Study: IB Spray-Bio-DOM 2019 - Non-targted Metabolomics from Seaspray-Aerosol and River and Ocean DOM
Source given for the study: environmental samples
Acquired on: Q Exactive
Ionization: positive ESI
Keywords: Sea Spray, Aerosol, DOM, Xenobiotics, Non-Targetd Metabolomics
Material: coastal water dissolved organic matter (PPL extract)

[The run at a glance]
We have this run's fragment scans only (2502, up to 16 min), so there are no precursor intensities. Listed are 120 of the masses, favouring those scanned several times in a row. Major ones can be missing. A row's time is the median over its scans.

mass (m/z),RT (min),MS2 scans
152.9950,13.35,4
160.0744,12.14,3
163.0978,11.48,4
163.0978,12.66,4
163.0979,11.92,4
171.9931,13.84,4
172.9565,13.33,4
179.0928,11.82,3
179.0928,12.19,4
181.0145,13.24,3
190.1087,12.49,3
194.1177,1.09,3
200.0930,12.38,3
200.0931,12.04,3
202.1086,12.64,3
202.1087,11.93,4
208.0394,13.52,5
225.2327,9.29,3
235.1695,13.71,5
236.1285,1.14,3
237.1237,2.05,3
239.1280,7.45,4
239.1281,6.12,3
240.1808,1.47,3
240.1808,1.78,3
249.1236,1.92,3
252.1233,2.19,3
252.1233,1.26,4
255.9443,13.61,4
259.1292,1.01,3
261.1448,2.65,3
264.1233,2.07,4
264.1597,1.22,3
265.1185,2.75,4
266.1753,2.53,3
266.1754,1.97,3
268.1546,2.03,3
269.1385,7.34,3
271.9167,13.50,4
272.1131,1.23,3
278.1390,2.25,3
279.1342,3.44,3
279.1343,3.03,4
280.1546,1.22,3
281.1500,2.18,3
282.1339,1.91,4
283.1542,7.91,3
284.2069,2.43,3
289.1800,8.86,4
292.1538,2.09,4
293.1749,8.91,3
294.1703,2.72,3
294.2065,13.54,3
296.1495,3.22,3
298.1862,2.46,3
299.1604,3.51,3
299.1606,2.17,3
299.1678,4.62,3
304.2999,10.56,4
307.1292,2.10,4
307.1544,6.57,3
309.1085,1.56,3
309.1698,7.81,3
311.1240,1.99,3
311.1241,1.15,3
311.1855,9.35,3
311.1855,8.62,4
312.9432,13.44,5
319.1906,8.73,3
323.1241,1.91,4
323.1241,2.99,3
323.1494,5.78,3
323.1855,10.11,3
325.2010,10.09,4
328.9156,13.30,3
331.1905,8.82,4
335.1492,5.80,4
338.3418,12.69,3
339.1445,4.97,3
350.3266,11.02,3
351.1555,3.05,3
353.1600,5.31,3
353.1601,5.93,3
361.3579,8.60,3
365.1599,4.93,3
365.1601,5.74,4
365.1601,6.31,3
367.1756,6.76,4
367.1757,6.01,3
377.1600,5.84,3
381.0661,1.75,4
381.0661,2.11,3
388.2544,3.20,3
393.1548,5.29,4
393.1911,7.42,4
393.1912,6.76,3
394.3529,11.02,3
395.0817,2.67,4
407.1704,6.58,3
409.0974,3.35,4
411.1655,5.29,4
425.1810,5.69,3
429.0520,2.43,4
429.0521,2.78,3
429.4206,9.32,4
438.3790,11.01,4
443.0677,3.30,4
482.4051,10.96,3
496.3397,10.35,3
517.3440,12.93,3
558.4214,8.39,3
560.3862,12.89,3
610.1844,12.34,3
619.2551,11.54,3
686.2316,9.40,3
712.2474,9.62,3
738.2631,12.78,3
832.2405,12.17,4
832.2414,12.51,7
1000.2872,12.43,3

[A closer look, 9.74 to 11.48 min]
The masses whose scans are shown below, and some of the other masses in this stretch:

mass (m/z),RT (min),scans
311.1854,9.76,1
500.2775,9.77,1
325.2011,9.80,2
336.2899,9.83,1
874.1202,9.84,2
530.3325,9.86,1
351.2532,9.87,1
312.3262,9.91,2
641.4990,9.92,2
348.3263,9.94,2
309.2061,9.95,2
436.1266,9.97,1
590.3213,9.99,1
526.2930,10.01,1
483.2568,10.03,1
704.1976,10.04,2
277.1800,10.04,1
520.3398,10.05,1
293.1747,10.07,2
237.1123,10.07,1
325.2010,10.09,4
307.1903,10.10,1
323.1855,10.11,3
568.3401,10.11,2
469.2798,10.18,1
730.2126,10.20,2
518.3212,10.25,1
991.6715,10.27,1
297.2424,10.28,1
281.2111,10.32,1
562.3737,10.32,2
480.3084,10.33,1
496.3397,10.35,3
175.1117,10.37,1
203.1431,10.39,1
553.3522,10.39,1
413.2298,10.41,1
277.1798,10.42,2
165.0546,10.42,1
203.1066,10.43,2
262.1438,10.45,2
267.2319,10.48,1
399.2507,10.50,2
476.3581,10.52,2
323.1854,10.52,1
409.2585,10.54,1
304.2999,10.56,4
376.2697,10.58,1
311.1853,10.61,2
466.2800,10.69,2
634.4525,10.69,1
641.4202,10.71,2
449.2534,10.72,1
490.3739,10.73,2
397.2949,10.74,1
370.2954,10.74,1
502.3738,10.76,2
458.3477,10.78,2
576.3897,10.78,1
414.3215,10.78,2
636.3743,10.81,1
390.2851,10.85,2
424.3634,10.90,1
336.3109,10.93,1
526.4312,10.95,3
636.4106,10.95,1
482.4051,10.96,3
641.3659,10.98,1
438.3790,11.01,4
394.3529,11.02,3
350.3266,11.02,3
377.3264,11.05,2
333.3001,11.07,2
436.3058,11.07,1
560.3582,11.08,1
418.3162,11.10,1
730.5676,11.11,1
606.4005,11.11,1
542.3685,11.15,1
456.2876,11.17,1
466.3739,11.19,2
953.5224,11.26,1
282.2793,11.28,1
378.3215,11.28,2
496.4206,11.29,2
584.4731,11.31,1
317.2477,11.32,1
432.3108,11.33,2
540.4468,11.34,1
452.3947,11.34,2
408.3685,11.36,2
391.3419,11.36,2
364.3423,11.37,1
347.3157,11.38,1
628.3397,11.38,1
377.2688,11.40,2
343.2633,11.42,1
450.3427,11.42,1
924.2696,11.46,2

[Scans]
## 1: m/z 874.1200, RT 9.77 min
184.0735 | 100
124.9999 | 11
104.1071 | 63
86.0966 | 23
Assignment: Fragments with one fitting formula: 104.1071 C5H14NO+, 86.0966 C5H12N+.

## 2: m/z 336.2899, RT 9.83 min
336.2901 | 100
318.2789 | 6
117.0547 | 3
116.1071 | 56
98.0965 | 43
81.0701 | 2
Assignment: Ion C21H38NO2+, likely [M+H]+ of C21H37NO2; structure open.
Annotated peaks:
m/z 336.2901 C21H38NO2+ (precursor)
m/z 318.2789 C21H36NO+ (H2O lost)
m/z 116.1071 C6H14NO+
m/z 98.0965 C6H12N+
m/z 81.0701 C6H9+

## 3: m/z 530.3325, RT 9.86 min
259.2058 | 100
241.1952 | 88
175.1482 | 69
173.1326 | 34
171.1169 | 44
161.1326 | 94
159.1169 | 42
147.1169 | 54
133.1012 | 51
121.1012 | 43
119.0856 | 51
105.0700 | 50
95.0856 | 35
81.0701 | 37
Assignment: Ion C27H48NO9+, likely [M+NH4]+ of C27H44O9; structure open.
Annotated peaks:
m/z 259.2058 C18H27O+
m/z 241.1952 C18H25+
m/z 175.1482 C13H19+
m/z 173.1326 C13H17+
m/z 171.1169 C13H15+
m/z 161.1326 C12H17+
m/z 159.1169 C12H15+
m/z 147.1169 C11H15+
m/z 133.1012 C10H13+
m/z 121.1012 C9H13+
m/z 119.0856 C9H11+
m/z 105.0700 C8H9+
m/z 95.0856 C7H11+
m/z 81.0701 C6H9+

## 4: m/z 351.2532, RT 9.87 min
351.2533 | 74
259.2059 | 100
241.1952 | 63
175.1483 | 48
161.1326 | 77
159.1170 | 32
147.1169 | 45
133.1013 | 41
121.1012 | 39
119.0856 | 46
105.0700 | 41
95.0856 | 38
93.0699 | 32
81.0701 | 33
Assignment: Ion formula C21H35O4+; adduct and structure open.
Annotated peaks:
m/z 351.2533 C21H35O4+ (precursor)
m/z 259.2059 C18H27O+ (C3H8O3 lost)
m/z 241.1952 C18H25+
m/z 175.1483 C13H19+ (C8H16O4 lost)
m/z 161.1326 C12H17+ (C9H18O4 lost)
m/z 159.1170 C12H15+ (C9H20O4 lost)
m/z 147.1169 C11H15+
m/z 133.1013 C10H13+
m/z 121.1012 C9H13+
m/z 119.0856 C9H11+
m/z 105.0700 C8H9+
m/z 95.0856 C7H11+
m/z 93.0699 C7H9+
m/z 81.0701 C6H9+

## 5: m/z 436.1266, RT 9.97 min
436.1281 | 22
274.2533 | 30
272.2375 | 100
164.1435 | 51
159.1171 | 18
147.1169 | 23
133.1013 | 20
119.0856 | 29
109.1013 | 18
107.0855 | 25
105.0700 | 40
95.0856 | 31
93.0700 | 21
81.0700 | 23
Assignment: Fragments with one fitting formula: 164.1435 C11H18N+, 159.1171 C12H15+, 147.1169 C11H15+, 133.1013 C10H13+, 119.0856 C9H11+, 109.1013 C8H13+, 107.0855 C8H11+, 105.0700 C8H9+, 95.0856 C7H11+, 93.0700 C7H9+, 81.0700 C6H9+.

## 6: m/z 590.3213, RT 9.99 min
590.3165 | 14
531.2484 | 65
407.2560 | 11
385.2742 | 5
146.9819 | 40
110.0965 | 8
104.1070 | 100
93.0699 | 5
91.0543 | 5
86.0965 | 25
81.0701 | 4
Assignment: Tentatively the lipid LPC 22:6 (C30H50NO7P, [M+Na]+).
Annotated peaks:
m/z 590.3165 C30H50NNaO7P+ (precursor)
m/z 531.2484 C27H41NaO7P+ (C3H9N lost)
m/z 385.2742 C25H37O3+
m/z 146.9819 C2H5NaO4P+
m/z 110.0965 C7H12N+
m/z 104.1070 C5H14NO+
m/z 93.0699 C7H9+
m/z 91.0543 C7H7+
m/z 86.0965 C5H12N+
m/z 81.0701 C6H9+

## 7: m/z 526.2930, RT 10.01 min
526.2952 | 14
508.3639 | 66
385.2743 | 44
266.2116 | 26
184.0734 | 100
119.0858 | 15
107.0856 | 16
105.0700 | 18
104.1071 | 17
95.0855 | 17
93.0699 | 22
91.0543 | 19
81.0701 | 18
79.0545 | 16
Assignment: Ion formula C27H45NO7P+; adduct and structure open. Likely class: Glycerophospholipids.
Annotated peaks:
m/z 526.2952 C27H45NO7P+ (precursor)
m/z 385.2743 C25H37O3+ (C2H8NO4P lost)
m/z 266.2116 C16H28NO2+
m/z 184.0734 C5H15NO4P+
m/z 119.0858 C9H11+
m/z 107.0856 C8H11+
m/z 105.0700 C8H9+
m/z 104.1071 C5H14NO+
m/z 95.0855 C7H11+
m/z 93.0699 C7H9+
m/z 91.0543 C7H7+
m/z 81.0701 C6H9+
m/z 79.0545 C6H7+

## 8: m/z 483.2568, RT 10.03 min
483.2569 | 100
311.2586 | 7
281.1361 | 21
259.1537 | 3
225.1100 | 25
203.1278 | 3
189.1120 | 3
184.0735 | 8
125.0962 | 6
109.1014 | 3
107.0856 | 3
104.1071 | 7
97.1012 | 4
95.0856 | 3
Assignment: Fragments with one fitting formula: 125.0962 C8H13O+, 109.1014 C8H13+, 107.0856 C8H11+, 104.1071 C5H14NO+, 97.1012 C7H13+, 95.0856 C7H11+.

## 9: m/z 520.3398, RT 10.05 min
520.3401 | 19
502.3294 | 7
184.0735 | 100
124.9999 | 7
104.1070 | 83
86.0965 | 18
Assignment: LPC 18:2, C26H50NO7P, [M+H]+; lysophosphatidylcholine by its class-specific fragments.
Annotated peaks:
m/z 520.3401 C26H51NO7P+ (precursor)
m/z 502.3294 C26H49NO6P+ (H2O lost)
m/z 184.0735 C5H15NO4P+
m/z 124.9999 C2H6O4P+
m/z 104.1070 C5H14NO+
m/z 86.0965 C5H12N+

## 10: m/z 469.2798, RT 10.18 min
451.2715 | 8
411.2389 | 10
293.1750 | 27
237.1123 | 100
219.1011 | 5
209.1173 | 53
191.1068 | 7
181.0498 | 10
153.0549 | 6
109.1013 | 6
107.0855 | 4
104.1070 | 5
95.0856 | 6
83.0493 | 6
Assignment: The ion is best explained as C25H41O8+.
Annotated peaks:
m/z 411.2389 C22H35O7+ (C3H6O lost)
m/z 293.1750 C17H25O4+ (C8H16O4 lost)
m/z 237.1123 C13H17O4+
m/z 219.1011 C13H15O3+
m/z 209.1173 C12H17O3+
m/z 191.1068 C12H15O2+
m/z 181.0498 C9H9O4+
m/z 153.0549 C8H9O3+
m/z 109.1013 C8H13+
m/z 107.0855 C8H11+
m/z 95.0856 C7H11+
m/z 83.0493 C5H7O+

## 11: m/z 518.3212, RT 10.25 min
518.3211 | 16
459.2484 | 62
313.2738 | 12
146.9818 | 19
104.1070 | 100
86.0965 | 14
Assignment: Lipid LPC 16:0 (C24H50NO7P, [M+Na]+), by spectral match. Compound class: lysophosphatidylcholine.
Annotated peaks:
m/z 518.3211 C24H50NNaO7P+ (precursor)
m/z 459.2484 C21H41NaO7P+ (C3H9N lost)
m/z 313.2738 C19H37O3+
m/z 146.9818 C2H5NaO4P+
m/z 104.1070 C5H14NO+
m/z 86.0965 C5H12N+

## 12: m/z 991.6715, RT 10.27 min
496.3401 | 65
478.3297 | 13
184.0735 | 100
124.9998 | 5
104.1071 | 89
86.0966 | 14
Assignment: Appears at about the same time as scan 11, and the two masses fit one molecule, C24H50NO7P, as [M+Na]+ there and [2M+H]+ here. So this ion is probably C48H101N2O14P2+.
Annotated peaks:
m/z 496.3401 C24H51NO7P+
m/z 478.3297 C24H49NO6P+
m/z 184.0735 C5H15NO4P+
m/z 124.9998 C2H6O4P+
m/z 104.1071 C5H14NO+
m/z 86.0966 C5H12N+

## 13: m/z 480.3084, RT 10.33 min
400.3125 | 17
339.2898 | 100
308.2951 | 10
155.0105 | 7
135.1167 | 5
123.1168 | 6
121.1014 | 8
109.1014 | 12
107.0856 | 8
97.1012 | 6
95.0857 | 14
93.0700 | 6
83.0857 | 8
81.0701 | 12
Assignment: [M+H]+ of LPE 18:1, C23H46NO7P (rule-based lipid annotation).
Annotated peaks:
m/z 339.2898 C21H39O3+ (C2H8NO4P lost)
m/z 308.2951 C20H38NO+ (C3H9O6P lost)
m/z 155.0105 C3H8O5P+
m/z 135.1167 C10H15+
m/z 123.1168 C9H15+
m/z 121.1014 C9H13+
m/z 109.1014 C8H13+
m/z 107.0856 C8H11+
m/z 97.1012 C7H13+
m/z 95.0857 C7H11+
m/z 93.0700 C7H9+
m/z 83.0857 C6H11+
m/z 81.0701 C6H9+

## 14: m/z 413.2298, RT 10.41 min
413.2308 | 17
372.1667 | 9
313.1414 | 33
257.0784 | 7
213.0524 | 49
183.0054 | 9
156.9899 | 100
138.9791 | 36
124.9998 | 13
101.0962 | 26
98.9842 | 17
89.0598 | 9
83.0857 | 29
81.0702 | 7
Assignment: Ion C18H38O8P+, likely [M+H]+ of C18H37O8P; structure open.
Ranked candidates for C18H37O8P [M+H]+:
CCCCOCCOP(=O)(OCCOCCCC)OCC(=O)OCCCC (in silico) (0.17)
something else (0.83)
Annotated peaks:
m/z 413.2308 C18H38O8P+ (precursor)
m/z 313.1414 C12H26O7P+ (C6H12O lost)
m/z 257.0784 C8H18O7P+ (C10H20O lost)
m/z 213.0524 C6H14O6P+
m/z 183.0054 C4H8O6P+
m/z 156.9899 C2H6O6P+
m/z 138.9791 C2H4O5P+
m/z 124.9998 C2H6O4P+
m/z 101.0962 C6H13O+
m/z 98.9842 H4O4P+
m/z 89.0598 C4H9O2+
m/z 83.0857 C6H11+
m/z 81.0702 C6H9+

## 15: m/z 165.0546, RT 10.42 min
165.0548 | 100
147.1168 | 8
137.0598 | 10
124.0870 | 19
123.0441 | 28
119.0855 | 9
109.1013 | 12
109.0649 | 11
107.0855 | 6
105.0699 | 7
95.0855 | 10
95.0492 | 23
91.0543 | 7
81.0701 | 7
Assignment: Ion formula C9H9O3+; adduct and structure open.
Annotated peaks:
m/z 165.0548 C9H9O3+ (precursor)
m/z 137.0598 C8H9O2+ (CO lost)
m/z 123.0441 C7H7O2+ (C2H2O lost)
m/z 109.0649 C7H9O+ (C2O2 lost)
m/z 95.0492 C6H7O+ (C3H2O2 lost)
m/z 91.0543 C7H7+ (C2H2O3 lost)
m/z 81.0701 C6H9+ (C3O3 lost)

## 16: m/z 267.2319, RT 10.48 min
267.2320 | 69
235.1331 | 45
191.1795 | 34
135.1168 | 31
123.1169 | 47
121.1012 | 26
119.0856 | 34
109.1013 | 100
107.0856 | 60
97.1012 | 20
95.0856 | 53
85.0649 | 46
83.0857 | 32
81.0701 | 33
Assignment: Ion C17H31O2+, likely [M+H]+ of C17H30O2; structure open.
Annotated peaks:
m/z 267.2320 C17H31O2+ (precursor)
m/z 191.1795 C14H23+ (C3H8O2 lost)
m/z 135.1168 C10H15+ (C7H16O2 lost)
m/z 123.1169 C9H15+ (C8H16O2 lost)
m/z 121.1012 C9H13+ (C8H18O2 lost)
m/z 119.0856 C9H11+
m/z 109.1013 C8H13+ (C9H18O2 lost)
m/z 107.0856 C8H11+ (C9H20O2 lost)
m/z 97.1012 C7H13+ (C10H18O2 lost)
m/z 95.0856 C7H11+ (C10H20O2 lost)
m/z 85.0649 C5H9O+ (C12H22O lost)
m/z 83.0857 C6H11+ (C11H20O2 lost)
m/z 81.0701 C6H9+ (C11H22O2 lost)

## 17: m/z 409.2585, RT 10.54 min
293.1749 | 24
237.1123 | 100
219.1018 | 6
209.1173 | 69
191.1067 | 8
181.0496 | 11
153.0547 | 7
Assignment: Ion formula probably C23H37O6+.
Annotated peaks:
m/z 293.1749 C17H25O4+ (C6H12O2 lost)
m/z 237.1123 C13H17O4+ (C10H20O2 lost)
m/z 219.1018 C13H15O3+ (C10H22O3 lost)
m/z 209.1173 C12H17O3+
m/z 191.1067 C12H15O2+
m/z 181.0496 C9H9O4+
m/z 153.0547 C8H9O3+

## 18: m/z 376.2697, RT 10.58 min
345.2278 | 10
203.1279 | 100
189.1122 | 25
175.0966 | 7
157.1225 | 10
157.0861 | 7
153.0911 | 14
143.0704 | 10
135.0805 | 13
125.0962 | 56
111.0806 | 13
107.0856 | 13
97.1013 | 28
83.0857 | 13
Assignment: Ion formula C19H38NO6+; adduct and structure open.
Annotated peaks:
m/z 345.2278 C18H33O6+ (CH5N lost)
m/z 203.1279 C10H19O4+ (C9H19NO2 lost)
m/z 189.1122 C9H17O4+ (C10H21NO2 lost)
m/z 175.0966 C8H15O4+
m/z 157.1225 C9H17O2+
m/z 157.0861 C8H13O3+
m/z 153.0911 C9H13O2+
m/z 143.0704 C7H11O3+
m/z 135.0805 C9H11O+
m/z 125.0962 C8H13O+
m/z 111.0806 C7H11O+
m/z 107.0856 C8H11+
m/z 97.1013 C7H13+
m/z 83.0857 C6H11+

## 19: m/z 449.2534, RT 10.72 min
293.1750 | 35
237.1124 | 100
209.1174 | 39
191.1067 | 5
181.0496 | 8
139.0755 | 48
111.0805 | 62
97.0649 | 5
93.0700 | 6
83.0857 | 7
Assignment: Ion formula C25H37O7+; adduct and structure open.
Annotated peaks:
m/z 293.1750 C17H25O4+ (C8H12O3 lost)
m/z 237.1124 C13H17O4+
m/z 209.1174 C12H17O3+
m/z 191.1067 C12H15O2+
m/z 181.0496 C9H9O4+
m/z 139.0755 C8H11O2+
m/z 111.0805 C7H11O+
m/z 97.0649 C6H9O+
m/z 93.0700 C7H9+
m/z 83.0857 C6H11+

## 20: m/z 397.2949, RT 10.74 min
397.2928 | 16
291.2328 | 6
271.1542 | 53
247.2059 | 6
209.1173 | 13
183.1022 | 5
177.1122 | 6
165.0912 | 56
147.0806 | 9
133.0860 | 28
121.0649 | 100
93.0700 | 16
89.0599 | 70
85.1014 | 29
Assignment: Ion formula C23H41O5+; adduct and structure open.
Annotated peaks:
m/z 397.2928 C23H41O5+ (precursor)
m/z 291.2328 C19H31O2+ (C4H10O3 lost)
m/z 271.1542 C14H23O5+ (C9H18 lost)
m/z 247.2059 C17H27O+ (C6H14O4 lost)
m/z 209.1173 C12H17O3+ (C11H24O2 lost)
m/z 183.1022 C10H15O3+
m/z 165.0912 C10H13O2+
m/z 147.0806 C10H11O+
m/z 121.0649 C8H9O+
m/z 93.0700 C7H9+
m/z 85.1014 C6H13+

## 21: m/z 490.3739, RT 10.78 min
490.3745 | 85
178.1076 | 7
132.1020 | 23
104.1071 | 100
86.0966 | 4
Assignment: Ion formula C26H52NO7+; adduct and structure open.
Annotated peaks:
m/z 490.3745 C26H52NO7+ (precursor)
m/z 178.1076 C7H16NO4+
m/z 132.1020 C6H14NO2+
m/z 104.1071 C5H14NO+
m/z 86.0966 C5H12N+

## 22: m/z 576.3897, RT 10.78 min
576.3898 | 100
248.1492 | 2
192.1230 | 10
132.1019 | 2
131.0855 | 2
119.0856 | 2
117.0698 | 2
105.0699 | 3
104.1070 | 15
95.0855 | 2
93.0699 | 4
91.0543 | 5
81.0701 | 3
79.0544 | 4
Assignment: Ion formula C33H54NO7+; adduct and structure open.
Annotated peaks:
m/z 576.3898 C33H54NO7+ (precursor)
m/z 248.1492 C11H22NO5+
m/z 192.1230 C8H18NO4+
m/z 132.1019 C6H14NO2+
m/z 131.0855 C10H11+
m/z 119.0856 C9H11+
m/z 117.0698 C9H9+
m/z 105.0699 C8H9+
m/z 104.1070 C5H14NO+
m/z 95.0855 C7H11+
m/z 93.0699 C7H9+
m/z 91.0543 C7H7+
m/z 81.0701 C6H9+
m/z 79.0544 C6H7+

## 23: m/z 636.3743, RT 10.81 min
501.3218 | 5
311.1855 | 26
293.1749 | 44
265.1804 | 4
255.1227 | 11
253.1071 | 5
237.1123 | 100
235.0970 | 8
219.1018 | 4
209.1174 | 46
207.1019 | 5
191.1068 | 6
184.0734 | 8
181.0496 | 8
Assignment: Ion C34H54NO10+, likely [M+NH4]+ of C34H50O10; structure open.
Annotated peaks:
m/z 501.3218 C30H45O6+ (C4H9NO4 lost)
m/z 311.1855 C17H27O5+
m/z 293.1749 C17H25O4+
m/z 265.1804 C16H25O3+
m/z 255.1227 C13H19O5+
m/z 253.1071 C13H17O5+
m/z 237.1123 C13H17O4+
m/z 235.0970 C13H15O4+
m/z 219.1018 C13H15O3+
m/z 209.1174 C12H17O3+
m/z 207.1019 C12H15O3+
m/z 191.1068 C12H15O2+
m/z 181.0496 C9H9O4+

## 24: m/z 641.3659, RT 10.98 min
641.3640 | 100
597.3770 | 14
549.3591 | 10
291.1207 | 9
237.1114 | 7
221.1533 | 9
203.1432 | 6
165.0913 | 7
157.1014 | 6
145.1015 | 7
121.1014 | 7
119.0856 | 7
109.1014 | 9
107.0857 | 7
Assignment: Tentative formulas, best first: C35H54NaO9+ 0.23. Neutral losses: CO2 to 597.3770. Fragments with one fitting formula: 165.0913 C10H13O2+, 157.1014 C12H13+, 145.1015 C11H13+, 121.1014 C9H13+, 119.0856 C9H11+, 109.1014 C8H13+, 107.0857 C8H11+.

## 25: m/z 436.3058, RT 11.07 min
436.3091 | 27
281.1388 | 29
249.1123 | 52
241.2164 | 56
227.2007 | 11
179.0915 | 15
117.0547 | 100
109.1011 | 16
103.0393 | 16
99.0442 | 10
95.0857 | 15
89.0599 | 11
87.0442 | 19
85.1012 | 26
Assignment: Ion formula C25H42NO5+; adduct and structure open.
Annotated peaks:
m/z 436.3091 C25H42NO5+ (precursor)
m/z 281.1388 C15H21O5+ (C10H21N lost)
m/z 249.1123 C14H17O4+ (C11H25NO lost)
m/z 241.2164 C15H29O2+ (C10H13NO3 lost)
m/z 227.2007 C14H27O2+
m/z 179.0915 C7H15O5+
m/z 117.0547 C5H9O3+
m/z 109.1011 C8H13+
m/z 103.0393 C4H7O3+
m/z 99.0442 C5H7O2+
m/z 95.0857 C7H11+
m/z 87.0442 C4H7O2+
m/z 85.1012 C6H13+

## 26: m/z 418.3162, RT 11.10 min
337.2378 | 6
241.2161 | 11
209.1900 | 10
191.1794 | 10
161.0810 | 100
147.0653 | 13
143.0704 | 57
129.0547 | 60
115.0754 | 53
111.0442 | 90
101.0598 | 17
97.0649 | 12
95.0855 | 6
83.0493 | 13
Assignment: Ion C22H44NO6+, likely [M+NH4]+ of C22H40O6; structure open. Likely class: Fatty Acyls.
Annotated peaks:
m/z 337.2378 C20H33O4+
m/z 241.2161 C15H29O2+ (C7H15NO4 lost)
m/z 209.1900 C14H25O+
m/z 191.1794 C14H23+
m/z 161.0810 C7H13O4+
m/z 147.0653 C6H11O4+
m/z 143.0704 C7H11O3+
m/z 129.0547 C6H9O3+
m/z 115.0754 C6H11O2+
m/z 111.0442 C6H7O2+
m/z 101.0598 C5H9O2+
m/z 97.0649 C6H9O+
m/z 95.0855 C7H11+
m/z 83.0493 C5H7O+

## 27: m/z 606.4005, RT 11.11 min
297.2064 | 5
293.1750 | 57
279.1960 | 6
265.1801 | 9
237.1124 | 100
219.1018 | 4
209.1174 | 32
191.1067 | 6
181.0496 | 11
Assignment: Tentative formulas, best first: C34H56NO8+ 0.88. If C34H56NO8+: fragment formulas: 297.2064 C17H29O4+, 293.1750 C17H25O4+, 279.1960 C17H27O3+, 265.1801 C16H25O3+, 237.1124 C13H17O4+, 219.1018 C13H15O3+, 209.1174 C12H17O3+, 191.1067 C12H15O2+, 181.0496 C9H9O4+.

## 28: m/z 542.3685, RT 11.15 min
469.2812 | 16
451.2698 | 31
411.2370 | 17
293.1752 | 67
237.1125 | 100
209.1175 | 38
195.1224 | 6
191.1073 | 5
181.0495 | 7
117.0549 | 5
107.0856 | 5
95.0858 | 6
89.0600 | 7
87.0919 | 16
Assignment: Ion formula probably C29H52NO8+. Another ion of the same compound would help confirm this.
Annotated peaks:
m/z 469.2812 C25H41O8+ (C4H11N lost)
m/z 411.2370 C22H35O7+ (C7H17NO lost)
m/z 293.1752 C17H25O4+
m/z 237.1125 C13H17O4+
m/z 209.1175 C12H17O3+
m/z 195.1224 C8H19O5+
m/z 191.1073 C12H15O2+
m/z 181.0495 C9H9O4+
m/z 117.0549 C5H9O3+
m/z 107.0856 C8H11+
m/z 95.0858 C7H11+

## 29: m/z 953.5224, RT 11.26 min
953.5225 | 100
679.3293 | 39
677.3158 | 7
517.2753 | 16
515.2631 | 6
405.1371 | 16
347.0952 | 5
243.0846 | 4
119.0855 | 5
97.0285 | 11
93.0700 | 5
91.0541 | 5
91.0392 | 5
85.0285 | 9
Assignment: Fragments with one fitting formula: 119.0855 C9H11+, 97.0285 C5H5O2+, 93.0700 C7H9+, 91.0541 C7H7+, 91.0392 C3H7O3+, 85.0285 C4H5O2+.

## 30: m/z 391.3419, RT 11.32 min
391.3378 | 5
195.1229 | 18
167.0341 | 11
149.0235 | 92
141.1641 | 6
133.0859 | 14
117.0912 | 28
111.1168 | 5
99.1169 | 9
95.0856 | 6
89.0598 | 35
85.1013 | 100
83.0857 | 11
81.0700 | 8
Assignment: Ion C22H47O5+, likely [M+H]+ of C22H46O5; structure open. Likely class: Organooxygen compounds.
Ranked candidates for C22H46O5 [M+H]+:
2-[2-[2-(2-tetradecoxyethoxy)ethoxy]ethoxy]ethanol, CCCCCCCCCCCCCCOCCOCCOCCOCCO (0.08)
CCCCCCCCCCOCC(C)OCC(C)OCC(C)OCC(C)O (0.04)
something else (0.88)
Annotated peaks:
m/z 391.3378 C22H47O5+ (precursor)
m/z 195.1229 C8H19O5+ (C14H28 lost)
m/z 141.1641 C10H21+
m/z 117.0912 C6H13O2+
m/z 111.1168 C8H15+
m/z 99.1169 C7H15+
m/z 95.0856 C7H11+
m/z 85.1013 C6H13+
m/z 83.0857 C6H11+
m/z 81.0700 C6H9+

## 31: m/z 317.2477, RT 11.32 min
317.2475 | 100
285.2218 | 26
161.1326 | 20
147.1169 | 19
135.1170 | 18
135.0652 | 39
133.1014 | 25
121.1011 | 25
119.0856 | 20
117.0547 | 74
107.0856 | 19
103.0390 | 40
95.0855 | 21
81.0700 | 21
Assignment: Ion formula C21H33O2+; adduct and structure open.
Annotated peaks:
m/z 317.2475 C21H33O2+ (precursor)
m/z 285.2218 C20H29O+ (CH4O lost)
m/z 161.1326 C12H17+ (C9H16O2 lost)
m/z 147.1169 C11H15+ (C10H18O2 lost)
m/z 135.1170 C10H15+ (C11H18O2 lost)
m/z 133.1014 C10H13+ (C11H20O2 lost)
m/z 121.1011 C9H13+ (C12H20O2 lost)
m/z 119.0856 C9H11+ (C12H22O2 lost)
m/z 107.0856 C8H11+
m/z 95.0855 C7H11+
m/z 81.0700 C6H9+

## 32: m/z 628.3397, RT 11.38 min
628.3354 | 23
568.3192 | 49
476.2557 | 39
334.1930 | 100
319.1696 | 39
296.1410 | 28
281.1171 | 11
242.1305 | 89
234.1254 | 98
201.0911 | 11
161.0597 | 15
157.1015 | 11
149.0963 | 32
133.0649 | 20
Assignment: Tentative formulas, best first: C35H51NO7P+ 0.74. Top candidate: [M+H]+ of C35H50NO7P. If C35H51NO7P+: fragments: 568.3192 C33H47NO5P+, 476.2557 C26H39NO5P+, 319.1696 C22H23O2+, 296.1410 C15H23NO3P+, 281.1171 C18H17O3+, 234.1254 C10H21NO3P+, 201.0911 C13H13O2+, 161.0597 C10H9O2+, 157.1015 C12H13+, 149.0963 C10H13O+, 133.0649 C9H9O+. Neutral losses: C2H4O2 to 568.3192.

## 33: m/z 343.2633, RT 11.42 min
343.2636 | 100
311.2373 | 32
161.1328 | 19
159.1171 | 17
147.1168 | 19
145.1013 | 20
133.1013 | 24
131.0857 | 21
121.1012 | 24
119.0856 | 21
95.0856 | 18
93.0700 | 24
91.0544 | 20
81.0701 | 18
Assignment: Ion formula C23H35O2+; adduct and structure open. Likely class: Fatty Acyls.
Annotated peaks:
m/z 343.2636 C23H35O2+ (precursor)
m/z 311.2373 C22H31O+ (CH4O lost)
m/z 161.1328 C12H17+ (C11H18O2 lost)
m/z 159.1171 C12H15+ (C11H20O2 lost)
m/z 147.1168 C11H15+ (C12H20O2 lost)
m/z 145.1013 C11H13+ (C12H22O2 lost)
m/z 133.1013 C10H13+
m/z 131.0857 C10H11+
m/z 121.1012 C9H13+
m/z 119.0856 C9H11+
m/z 95.0856 C7H11+
m/z 93.0700 C7H9+
m/z 91.0544 C7H7+
m/z 81.0701 C6H9+

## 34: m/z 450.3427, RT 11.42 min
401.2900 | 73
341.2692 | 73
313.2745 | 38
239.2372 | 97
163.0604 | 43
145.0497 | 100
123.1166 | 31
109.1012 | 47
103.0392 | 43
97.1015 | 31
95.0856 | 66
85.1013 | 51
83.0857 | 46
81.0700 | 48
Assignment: Ion C23H48NO7+, likely [M+NH4]+ of C23H44O7; structure open.
Annotated peaks:
m/z 401.2900 C22H41O6+
m/z 341.2692 C20H37O4+
m/z 313.2745 C19H37O3+ (C4H11NO4 lost)
m/z 239.2372 C16H31O+
m/z 163.0604 C6H11O5+
m/z 145.0497 C6H9O4+
m/z 123.1166 C9H15+
m/z 109.1012 C8H13+
m/z 103.0392 C4H7O3+
m/z 97.1015 C7H13+
m/z 95.0856 C7H11+
m/z 85.1013 C6H13+
m/z 83.0857 C6H11+
m/z 81.0700 C6H9+

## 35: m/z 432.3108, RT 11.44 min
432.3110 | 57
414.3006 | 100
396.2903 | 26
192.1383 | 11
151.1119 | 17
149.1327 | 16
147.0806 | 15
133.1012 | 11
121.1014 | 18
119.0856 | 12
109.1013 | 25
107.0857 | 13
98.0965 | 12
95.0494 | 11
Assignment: Ion formula C26H42NO4+; adduct and structure open.
Annotated peaks:
m/z 432.3110 C26H42NO4+ (precursor)
m/z 414.3006 C26H40NO3+ (H2O lost)
m/z 396.2903 C26H38NO2+ (2 H2O lost)
m/z 192.1383 C12H18NO+
m/z 151.1119 C10H15O+
m/z 149.1327 C11H17+
m/z 147.0806 C10H11O+
m/z 133.1012 C10H13+
m/z 121.1014 C9H13+
m/z 119.0856 C9H11+
m/z 109.1013 C8H13+
m/z 107.0857 C8H11+
m/z 98.0965 C6H12N+
m/z 95.0494 C6H7O+

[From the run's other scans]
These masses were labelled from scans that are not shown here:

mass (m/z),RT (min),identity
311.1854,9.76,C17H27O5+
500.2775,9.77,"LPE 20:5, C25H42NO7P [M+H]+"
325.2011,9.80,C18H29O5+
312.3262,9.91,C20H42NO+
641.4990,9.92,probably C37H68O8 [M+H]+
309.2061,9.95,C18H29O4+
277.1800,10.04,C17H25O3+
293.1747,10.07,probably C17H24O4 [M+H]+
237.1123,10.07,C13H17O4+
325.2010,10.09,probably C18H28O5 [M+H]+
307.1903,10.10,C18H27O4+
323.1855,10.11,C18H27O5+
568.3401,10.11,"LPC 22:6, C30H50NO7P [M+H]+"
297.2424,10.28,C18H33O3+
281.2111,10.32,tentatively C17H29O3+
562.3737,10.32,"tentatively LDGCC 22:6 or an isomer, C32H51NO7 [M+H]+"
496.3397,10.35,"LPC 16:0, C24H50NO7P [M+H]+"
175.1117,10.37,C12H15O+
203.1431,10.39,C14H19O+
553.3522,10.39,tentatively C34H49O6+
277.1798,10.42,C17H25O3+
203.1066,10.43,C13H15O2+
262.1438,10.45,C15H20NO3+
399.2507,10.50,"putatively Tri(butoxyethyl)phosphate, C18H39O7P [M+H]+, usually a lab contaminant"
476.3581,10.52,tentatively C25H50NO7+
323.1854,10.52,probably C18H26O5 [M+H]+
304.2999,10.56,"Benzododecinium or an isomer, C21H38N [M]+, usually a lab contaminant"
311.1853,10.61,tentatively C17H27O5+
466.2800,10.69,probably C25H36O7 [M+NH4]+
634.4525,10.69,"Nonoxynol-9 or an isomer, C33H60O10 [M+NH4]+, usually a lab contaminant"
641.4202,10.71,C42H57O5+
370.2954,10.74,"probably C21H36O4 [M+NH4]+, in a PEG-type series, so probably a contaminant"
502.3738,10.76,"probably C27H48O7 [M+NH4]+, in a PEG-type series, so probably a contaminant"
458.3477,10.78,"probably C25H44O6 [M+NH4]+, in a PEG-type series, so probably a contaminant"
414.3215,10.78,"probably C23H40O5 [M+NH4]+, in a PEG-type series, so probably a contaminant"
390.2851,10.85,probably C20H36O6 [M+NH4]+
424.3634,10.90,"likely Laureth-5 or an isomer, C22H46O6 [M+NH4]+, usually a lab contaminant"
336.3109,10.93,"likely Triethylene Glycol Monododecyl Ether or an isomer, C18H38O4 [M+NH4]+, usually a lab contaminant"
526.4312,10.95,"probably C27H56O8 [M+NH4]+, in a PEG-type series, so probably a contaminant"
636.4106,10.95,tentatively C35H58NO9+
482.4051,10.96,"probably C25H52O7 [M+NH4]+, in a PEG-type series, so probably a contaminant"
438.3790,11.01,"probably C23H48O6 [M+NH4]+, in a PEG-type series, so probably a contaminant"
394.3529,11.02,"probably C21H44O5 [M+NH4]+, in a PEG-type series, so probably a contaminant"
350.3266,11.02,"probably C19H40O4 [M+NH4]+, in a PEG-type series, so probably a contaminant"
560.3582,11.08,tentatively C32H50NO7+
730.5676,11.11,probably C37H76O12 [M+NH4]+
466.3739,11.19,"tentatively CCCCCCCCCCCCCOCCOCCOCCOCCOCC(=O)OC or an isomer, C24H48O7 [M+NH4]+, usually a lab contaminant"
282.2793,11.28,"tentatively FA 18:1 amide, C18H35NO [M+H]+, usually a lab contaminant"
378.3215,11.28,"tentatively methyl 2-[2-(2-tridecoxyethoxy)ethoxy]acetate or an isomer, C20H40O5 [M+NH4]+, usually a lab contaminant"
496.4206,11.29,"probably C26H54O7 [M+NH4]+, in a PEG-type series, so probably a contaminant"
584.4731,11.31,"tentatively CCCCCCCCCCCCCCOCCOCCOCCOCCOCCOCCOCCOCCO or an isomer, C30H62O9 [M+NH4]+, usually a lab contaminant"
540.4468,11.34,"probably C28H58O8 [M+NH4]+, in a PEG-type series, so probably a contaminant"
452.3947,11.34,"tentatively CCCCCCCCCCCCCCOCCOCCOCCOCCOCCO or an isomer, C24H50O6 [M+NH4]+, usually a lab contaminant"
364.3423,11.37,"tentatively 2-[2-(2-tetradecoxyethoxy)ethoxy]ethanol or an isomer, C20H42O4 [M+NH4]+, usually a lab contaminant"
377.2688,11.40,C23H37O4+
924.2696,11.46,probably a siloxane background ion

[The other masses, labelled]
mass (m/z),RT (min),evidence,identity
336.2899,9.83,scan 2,probably C21H37NO2 [M+H]+
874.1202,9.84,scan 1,unknown
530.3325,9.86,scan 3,probably C27H44O9 [M+NH4]+
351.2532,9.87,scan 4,C21H35O4+
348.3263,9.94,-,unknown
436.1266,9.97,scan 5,unknown
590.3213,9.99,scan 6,"tentatively LPC 22:6, C30H50NO7P [M+Na]+"
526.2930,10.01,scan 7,C27H45NO7P+
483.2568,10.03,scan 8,unknown
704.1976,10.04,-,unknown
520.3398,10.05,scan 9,"LPC 18:2, C26H50NO7P [M+H]+"
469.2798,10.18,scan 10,C25H41O8+
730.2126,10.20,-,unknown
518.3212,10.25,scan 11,"putatively LPC 16:0, C24H50NO7P [M+Na]+"
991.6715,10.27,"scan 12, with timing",probably [2M+H]+ of the molecule that gives 518.3212 (putatively LPC 16:0)
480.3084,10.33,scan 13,"LPE 18:1, C23H46NO7P [M+H]+"
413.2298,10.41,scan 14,probably C18H37O8P [M+H]+
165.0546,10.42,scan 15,C9H9O3+
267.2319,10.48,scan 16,probably C17H30O2 [M+H]+
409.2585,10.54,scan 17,tentatively C23H37O6+
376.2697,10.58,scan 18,C19H38NO6+
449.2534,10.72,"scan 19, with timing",probably [M+H]+ of the molecule that gives 466.2800 (C25H36O7)
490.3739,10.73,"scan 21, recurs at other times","C26H52NO7+ (perhaps background, or a peak's tail)"
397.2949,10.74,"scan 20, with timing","probably [M+H]+ of the molecule that gives 414.3215 (C23H40O5), in a PEG-type series, so probably a contaminant"
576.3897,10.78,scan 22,C33H54NO7+
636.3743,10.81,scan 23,probably C34H50O10 [M+NH4]+
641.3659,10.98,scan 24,unknown
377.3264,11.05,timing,"probably [M+H]+ of the molecule that gives 394.3529 (C21H44O5), in a PEG-type series, so probably a contaminant"
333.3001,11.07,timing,"probably [M+H]+ of the molecule that gives 350.3266 (C19H40O4), in a PEG-type series, so probably a contaminant"
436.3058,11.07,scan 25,C25H42NO5+
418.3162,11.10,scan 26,probably C22H40O6 [M+NH4]+
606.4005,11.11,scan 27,unknown
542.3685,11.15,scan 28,tentatively C29H52NO8+
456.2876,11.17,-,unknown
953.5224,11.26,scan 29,unknown
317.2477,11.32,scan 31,C21H33O2+
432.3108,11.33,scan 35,C26H42NO4+
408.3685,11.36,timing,probably [M+NH4]+ of the molecule that gives 391.3419 (C22H46O5)
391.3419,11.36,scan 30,probably C22H46O5 [M+H]+
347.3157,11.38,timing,"probably [M+H]+ of the molecule that gives 364.3423 (tentatively 2-[2-(2-tetradecoxyethoxy)ethoxy]ethanol or an isomer), usually a lab contaminant"
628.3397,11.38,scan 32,unknown
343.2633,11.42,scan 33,C23H35O2+
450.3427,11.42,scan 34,probably C23H44O7 [M+NH4]+

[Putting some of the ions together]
- At 10.25 min, 2 masses probably come from one molecule, putatively LPC 16:0 (C24H50NO7P): 518.3212 [M+Na]+ and 991.6715 [2M+H]+.
- At 10.69 min, 2 masses probably come from one molecule, C25H36O7: 466.2800 [M+NH4]+ and 449.2534 [M+H]+.
- At 10.78 min, 2 masses probably come from one molecule, C23H40O5, in a PEG-type series, so probably a contaminant: 414.3215 [M+NH4]+ and 397.2949 [M+H]+.
- At 11.02 min, 2 masses probably come from one molecule, C21H44O5, in a PEG-type series, so probably a contaminant: 394.3529 [M+NH4]+ and 377.3264 [M+H]+.
- At 11.02 min, 2 masses probably come from one molecule, C19H40O4, in a PEG-type series, so probably a contaminant: 350.3266 [M+NH4]+ and 333.3001 [M+H]+.
- At 11.36 min, 2 masses probably come from one molecule, C22H46O5: 391.3419 [M+H]+ and 408.3685 [M+NH4]+.
- At 11.37 min, 2 masses probably come from one molecule, tentatively 2-[2-(2-tetradecoxyethoxy)ethoxy]ethanol or an isomer (C20H42O4), usually a lab contaminant: 364.3423 [M+NH4]+ and 347.3157 [M+H]+.